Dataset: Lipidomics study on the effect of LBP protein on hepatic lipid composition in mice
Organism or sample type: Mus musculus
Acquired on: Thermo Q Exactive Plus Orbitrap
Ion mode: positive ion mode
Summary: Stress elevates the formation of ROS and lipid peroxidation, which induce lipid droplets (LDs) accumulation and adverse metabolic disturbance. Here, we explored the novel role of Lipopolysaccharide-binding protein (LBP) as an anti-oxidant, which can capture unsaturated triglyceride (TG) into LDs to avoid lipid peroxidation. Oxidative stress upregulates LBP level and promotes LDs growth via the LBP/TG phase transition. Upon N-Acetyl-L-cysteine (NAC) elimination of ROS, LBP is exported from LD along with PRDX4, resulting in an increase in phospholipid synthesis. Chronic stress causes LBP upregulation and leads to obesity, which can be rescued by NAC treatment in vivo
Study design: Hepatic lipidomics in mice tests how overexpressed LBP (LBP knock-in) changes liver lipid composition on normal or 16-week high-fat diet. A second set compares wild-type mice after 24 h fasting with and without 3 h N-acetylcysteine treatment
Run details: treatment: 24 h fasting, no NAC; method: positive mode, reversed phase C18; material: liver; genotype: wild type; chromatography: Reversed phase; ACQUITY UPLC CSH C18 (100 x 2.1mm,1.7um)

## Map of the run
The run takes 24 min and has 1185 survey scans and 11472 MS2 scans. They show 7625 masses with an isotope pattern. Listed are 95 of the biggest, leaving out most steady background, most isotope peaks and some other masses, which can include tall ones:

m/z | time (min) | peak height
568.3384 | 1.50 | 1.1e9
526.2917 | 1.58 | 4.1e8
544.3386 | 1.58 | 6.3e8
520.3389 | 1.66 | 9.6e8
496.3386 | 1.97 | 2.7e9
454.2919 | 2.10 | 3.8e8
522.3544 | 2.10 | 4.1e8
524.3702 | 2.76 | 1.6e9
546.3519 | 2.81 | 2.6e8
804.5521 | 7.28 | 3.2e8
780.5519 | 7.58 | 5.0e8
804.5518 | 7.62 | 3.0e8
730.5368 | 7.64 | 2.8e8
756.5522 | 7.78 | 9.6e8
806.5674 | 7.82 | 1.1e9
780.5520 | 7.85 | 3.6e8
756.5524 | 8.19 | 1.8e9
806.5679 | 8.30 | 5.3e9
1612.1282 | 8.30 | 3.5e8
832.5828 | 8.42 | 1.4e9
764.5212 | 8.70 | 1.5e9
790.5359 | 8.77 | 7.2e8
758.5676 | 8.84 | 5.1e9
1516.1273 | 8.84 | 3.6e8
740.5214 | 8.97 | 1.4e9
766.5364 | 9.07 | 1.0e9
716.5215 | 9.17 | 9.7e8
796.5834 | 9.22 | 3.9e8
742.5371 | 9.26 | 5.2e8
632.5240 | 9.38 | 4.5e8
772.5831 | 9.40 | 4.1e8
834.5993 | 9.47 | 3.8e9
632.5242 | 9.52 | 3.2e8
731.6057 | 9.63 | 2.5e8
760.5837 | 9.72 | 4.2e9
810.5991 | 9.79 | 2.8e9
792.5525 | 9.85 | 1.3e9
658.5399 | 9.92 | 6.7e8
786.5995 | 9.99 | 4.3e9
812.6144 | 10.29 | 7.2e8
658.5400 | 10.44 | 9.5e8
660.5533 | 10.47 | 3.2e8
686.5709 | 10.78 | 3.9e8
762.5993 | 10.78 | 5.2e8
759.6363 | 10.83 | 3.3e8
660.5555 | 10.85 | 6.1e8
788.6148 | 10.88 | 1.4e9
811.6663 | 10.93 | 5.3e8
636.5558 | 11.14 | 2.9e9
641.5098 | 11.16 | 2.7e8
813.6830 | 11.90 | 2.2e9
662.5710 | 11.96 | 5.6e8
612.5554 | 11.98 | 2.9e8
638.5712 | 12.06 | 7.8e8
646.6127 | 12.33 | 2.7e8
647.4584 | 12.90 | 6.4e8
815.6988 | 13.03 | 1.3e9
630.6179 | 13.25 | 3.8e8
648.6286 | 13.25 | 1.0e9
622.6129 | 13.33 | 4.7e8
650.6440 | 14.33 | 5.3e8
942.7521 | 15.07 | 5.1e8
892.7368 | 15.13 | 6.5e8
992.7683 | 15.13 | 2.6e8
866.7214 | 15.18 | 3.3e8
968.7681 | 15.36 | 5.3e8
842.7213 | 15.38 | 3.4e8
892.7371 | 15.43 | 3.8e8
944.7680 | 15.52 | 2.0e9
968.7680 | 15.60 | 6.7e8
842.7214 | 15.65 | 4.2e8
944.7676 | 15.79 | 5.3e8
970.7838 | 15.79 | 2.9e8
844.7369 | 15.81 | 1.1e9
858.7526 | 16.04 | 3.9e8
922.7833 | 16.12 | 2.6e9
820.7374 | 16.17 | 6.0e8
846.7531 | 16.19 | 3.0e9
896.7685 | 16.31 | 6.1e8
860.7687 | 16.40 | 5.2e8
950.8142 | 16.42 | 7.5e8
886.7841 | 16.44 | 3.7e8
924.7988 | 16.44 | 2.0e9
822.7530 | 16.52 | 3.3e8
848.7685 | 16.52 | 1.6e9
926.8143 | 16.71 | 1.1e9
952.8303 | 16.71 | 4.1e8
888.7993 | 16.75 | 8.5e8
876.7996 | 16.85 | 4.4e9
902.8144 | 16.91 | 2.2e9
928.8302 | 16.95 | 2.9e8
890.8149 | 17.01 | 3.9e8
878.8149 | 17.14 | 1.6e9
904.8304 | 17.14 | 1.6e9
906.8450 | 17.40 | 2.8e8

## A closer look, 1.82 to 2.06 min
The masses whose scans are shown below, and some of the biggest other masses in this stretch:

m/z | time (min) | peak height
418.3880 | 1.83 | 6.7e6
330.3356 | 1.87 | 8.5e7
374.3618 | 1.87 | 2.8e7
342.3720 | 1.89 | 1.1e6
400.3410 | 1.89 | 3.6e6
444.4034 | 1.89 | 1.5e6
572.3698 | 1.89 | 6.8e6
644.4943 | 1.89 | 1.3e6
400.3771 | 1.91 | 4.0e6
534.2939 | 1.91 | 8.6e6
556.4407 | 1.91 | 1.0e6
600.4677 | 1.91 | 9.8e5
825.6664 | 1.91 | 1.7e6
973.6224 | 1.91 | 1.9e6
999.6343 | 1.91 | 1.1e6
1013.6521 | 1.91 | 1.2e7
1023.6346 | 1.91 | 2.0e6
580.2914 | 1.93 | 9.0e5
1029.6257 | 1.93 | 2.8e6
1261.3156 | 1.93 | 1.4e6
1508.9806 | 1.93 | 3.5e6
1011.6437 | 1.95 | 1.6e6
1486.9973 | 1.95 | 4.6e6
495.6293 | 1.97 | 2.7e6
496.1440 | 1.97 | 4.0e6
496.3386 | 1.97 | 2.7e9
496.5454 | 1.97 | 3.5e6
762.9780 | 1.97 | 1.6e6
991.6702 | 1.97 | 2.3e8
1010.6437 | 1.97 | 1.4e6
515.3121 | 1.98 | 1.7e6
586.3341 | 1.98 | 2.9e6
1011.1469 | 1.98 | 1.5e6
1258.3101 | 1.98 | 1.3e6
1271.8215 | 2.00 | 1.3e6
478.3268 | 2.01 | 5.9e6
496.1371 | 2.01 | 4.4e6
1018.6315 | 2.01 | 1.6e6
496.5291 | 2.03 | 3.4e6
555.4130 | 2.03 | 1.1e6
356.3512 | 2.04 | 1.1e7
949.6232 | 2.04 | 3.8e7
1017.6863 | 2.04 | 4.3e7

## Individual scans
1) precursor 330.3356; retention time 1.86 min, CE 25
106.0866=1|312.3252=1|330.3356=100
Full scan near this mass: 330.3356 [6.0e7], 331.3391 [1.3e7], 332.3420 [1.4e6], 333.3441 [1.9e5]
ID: The ion is C20H44NO2+. This scan alone may not settle the call.

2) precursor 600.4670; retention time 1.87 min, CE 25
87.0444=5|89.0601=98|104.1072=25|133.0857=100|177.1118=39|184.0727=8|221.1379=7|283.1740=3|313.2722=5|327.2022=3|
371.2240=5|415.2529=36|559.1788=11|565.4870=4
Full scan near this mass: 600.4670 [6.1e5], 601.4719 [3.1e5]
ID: The ion is C30H66NO10+. (p = 1.00) Class: Organooxygen compounds.

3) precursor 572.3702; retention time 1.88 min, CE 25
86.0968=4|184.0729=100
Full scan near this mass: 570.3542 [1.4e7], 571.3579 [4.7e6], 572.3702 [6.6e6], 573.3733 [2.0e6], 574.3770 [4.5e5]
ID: lysophosphatidylcholine; LPC 22:4; C30H54NO7P; [M+H]+. Double-bond position and branching are not determined.

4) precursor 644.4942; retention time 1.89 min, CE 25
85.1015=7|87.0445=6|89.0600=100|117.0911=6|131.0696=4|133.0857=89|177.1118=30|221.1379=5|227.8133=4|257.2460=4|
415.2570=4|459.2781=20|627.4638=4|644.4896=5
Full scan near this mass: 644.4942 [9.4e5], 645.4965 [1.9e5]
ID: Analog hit: Polidocanol | CCCCCCCCCCCCOCCOCCOCCOCCOCCOCCOCCOCCOCCO | [M+NH4]+ | delta +44.0262 | +C2H4O. That gives C32H66O11 ([M+NH4]+). The link is tentative.

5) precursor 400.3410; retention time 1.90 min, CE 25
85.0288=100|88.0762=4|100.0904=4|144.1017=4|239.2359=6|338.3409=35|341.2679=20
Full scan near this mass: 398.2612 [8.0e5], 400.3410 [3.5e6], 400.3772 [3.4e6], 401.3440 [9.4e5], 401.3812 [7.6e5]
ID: acylcarnitine; CAR 16:0; C23H45NO4; [M+H]+.

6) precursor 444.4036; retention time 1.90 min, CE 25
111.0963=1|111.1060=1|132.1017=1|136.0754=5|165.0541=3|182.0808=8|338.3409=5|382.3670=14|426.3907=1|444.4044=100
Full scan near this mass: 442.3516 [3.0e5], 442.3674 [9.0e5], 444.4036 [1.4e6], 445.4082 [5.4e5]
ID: The ion is C26H54NO4+. (p = 0.99).
Candidates for C26H53NO4 [M+H]+, with the chance of each:
- CCCCCCCCC=CCCCCCCCCN(CCOCCO)CCOCCO 16%
- not listed 84%

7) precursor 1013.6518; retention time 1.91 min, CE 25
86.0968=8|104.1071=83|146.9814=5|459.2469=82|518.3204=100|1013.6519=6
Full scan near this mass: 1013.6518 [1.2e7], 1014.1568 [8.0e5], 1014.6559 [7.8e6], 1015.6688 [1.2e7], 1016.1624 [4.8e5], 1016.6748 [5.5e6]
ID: The ion is C48H100N2NaO14P2+. (p = 0.99) Class: Glycerophospholipids.

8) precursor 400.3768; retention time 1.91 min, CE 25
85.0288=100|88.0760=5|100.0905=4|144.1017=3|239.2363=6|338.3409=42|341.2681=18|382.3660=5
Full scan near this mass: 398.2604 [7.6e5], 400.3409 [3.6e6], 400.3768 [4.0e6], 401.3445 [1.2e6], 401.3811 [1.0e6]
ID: Formula candidates: C24H50NO3+, score 0.93. If right, neutral C24H49NO3, [M+H]+. Fragments with one fitting formula: 85.0288 C4H5O2+.

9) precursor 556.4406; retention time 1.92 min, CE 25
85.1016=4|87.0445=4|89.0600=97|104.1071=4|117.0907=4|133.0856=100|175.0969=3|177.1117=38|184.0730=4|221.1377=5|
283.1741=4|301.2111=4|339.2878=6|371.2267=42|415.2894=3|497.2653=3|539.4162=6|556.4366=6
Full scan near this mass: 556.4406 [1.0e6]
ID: [M+NH4]+ of C28H58O9; a weak lead is Octaethylene glycol monododecyl ether, CCCCCCCCCCCCOCCOCCOCCOCCOCCOCCOCCOCCO or something close to it. (p = 0.62)

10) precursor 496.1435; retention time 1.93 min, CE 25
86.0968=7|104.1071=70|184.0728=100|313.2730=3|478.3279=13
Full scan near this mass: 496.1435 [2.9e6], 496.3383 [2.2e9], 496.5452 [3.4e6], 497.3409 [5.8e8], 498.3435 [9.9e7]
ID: Formula candidates: C20H27NNaO12+, score 0.18. Fragments with one fitting formula: 104.1071 C5H14NO+, 86.0968 C5H12N+. Commonly read as 104.1071 (choline), though other structures fit. The spectrum may be mixed.

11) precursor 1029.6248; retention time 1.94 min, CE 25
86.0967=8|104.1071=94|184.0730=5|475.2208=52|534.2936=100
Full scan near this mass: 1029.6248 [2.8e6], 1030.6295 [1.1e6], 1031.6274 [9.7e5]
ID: The ion is C48H100KN2O14P2+. Another ion of the same compound would help confirm this. (p = 0.96)

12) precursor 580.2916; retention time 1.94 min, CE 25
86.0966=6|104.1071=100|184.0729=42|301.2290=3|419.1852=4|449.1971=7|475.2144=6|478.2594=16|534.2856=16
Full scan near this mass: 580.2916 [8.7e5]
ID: Fragments with one fitting formula: 104.1071 C5H14NO+, 86.0966 C5H12N+. Commonly read as 104.1071 (choline), though other structures fit.

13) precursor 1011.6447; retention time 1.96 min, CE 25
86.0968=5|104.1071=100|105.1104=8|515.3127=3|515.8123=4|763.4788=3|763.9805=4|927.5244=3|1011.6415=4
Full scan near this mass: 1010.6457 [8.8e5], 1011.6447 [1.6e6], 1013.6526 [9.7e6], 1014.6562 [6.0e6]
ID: Fragments with one fitting formula: 104.1071 C5H14NO+, 86.0968 C5H12N+. Commonly read as 104.1071 (choline), though other structures fit.

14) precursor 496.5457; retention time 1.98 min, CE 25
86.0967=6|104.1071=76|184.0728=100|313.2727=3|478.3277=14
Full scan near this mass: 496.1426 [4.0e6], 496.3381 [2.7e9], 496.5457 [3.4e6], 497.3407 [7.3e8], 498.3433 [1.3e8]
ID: Fragments with one fitting formula: 104.1071 C5H14NO+, 86.0967 C5H12N+. Commonly read as 104.1071 (choline), though other structures fit. The spectrum may be mixed.

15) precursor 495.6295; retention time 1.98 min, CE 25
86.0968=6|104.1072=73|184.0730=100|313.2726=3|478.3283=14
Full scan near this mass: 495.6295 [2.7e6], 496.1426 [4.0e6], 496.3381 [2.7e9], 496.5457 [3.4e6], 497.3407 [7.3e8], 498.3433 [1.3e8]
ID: Fragments with one fitting formula: 104.1072 C5H14NO+, 86.0968 C5H12N+. Commonly read as 104.1072 (choline), though other structures fit.

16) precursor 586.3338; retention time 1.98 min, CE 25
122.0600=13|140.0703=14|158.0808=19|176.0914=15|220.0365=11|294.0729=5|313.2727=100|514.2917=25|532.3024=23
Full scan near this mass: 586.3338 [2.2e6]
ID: Ion C26H53NO11P+, likely [M+H]+ of C26H52NO11P; structure open. (p = 0.78) Class: Glycerophospholipids.

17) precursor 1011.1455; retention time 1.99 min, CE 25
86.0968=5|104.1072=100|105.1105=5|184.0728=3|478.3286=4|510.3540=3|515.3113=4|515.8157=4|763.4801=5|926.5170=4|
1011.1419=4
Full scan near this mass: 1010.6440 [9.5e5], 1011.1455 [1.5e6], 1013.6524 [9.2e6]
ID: Fragments with one fitting formula: 104.1072 C5H14NO+, 86.0968 C5H12N+. Commonly read as 104.1072 (choline), though other structures fit.

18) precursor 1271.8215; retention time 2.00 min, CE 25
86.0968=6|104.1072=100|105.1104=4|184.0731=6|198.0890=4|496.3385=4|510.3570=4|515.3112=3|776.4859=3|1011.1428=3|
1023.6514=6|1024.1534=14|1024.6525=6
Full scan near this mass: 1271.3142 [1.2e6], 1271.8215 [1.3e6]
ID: Fragments with one fitting formula: 104.1072 C5H14NO+, 86.0968 C5H12N+. Commonly read as 104.1072 (choline), though other structures fit.

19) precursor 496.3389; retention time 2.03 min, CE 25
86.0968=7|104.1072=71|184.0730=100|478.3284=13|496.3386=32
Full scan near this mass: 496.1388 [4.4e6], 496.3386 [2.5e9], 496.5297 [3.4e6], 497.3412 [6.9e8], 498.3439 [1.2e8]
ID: lysophosphatidylcholine; LPC 16:0; C24H50NO7P; [M+H]+.

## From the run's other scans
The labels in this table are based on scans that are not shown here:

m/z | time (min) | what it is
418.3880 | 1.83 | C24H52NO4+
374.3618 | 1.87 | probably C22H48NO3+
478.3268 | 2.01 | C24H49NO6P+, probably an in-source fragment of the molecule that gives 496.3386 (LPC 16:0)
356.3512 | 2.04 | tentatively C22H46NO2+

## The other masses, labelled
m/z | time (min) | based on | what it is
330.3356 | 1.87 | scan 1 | probably C20H44NO2+
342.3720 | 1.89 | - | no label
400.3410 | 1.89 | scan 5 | CAR 16:0, C23H45NO4 [M+H]+
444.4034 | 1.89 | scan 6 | C26H54NO4+
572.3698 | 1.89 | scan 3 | LPC 22:4, C30H54NO7P [M+H]+
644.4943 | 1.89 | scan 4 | probably C32H66O11 [M+NH4]+
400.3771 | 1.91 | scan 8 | no label
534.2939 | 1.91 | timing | probably [M+K]+ of the molecule that gives 496.3386 (LPC 16:0)
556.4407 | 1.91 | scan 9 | tentatively Octaethylene glycol monododecyl ether or an isomer, C28H58O9 [M+NH4]+, usually a lab contaminant
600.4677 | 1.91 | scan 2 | C30H66NO10+
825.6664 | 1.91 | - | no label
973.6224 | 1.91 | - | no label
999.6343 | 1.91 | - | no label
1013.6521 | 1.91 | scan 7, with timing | probably [2M+Na]+ of the molecule that gives 496.3386 (LPC 16:0)
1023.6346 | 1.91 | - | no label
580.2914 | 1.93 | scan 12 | no label
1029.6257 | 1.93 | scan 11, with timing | probably [2M+K]+ of the molecule that gives 496.3386 (LPC 16:0)
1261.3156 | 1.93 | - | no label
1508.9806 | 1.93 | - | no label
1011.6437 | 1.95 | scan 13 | no label
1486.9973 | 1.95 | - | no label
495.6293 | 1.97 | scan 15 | no label
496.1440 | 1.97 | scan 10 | no label
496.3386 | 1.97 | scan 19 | LPC 16:0, C24H50NO7P [M+H]+
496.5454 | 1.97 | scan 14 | no label
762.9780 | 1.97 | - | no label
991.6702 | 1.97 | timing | probably [2M+H]+ of the molecule that gives 496.3386 (LPC 16:0)
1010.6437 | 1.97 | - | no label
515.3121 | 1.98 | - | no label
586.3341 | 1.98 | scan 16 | probably C26H52NO11P [M+H]+
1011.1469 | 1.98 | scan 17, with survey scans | probably an isotope peak of 1010.6437
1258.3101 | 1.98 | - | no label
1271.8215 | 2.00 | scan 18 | no label
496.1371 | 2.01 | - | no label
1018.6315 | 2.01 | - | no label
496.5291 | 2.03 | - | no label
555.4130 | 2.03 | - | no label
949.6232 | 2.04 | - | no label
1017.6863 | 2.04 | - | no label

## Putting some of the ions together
- At 1.97 min, 6 masses probably come from one molecule, LPC 16:0 (C24H50NO7P): 496.3386 [M+H]+, 534.2939 [M+K]+, 991.6702 [2M+H]+, 1013.6521 [2M+Na]+, 1029.6257 [2M+K]+ and 478.3268 fragment.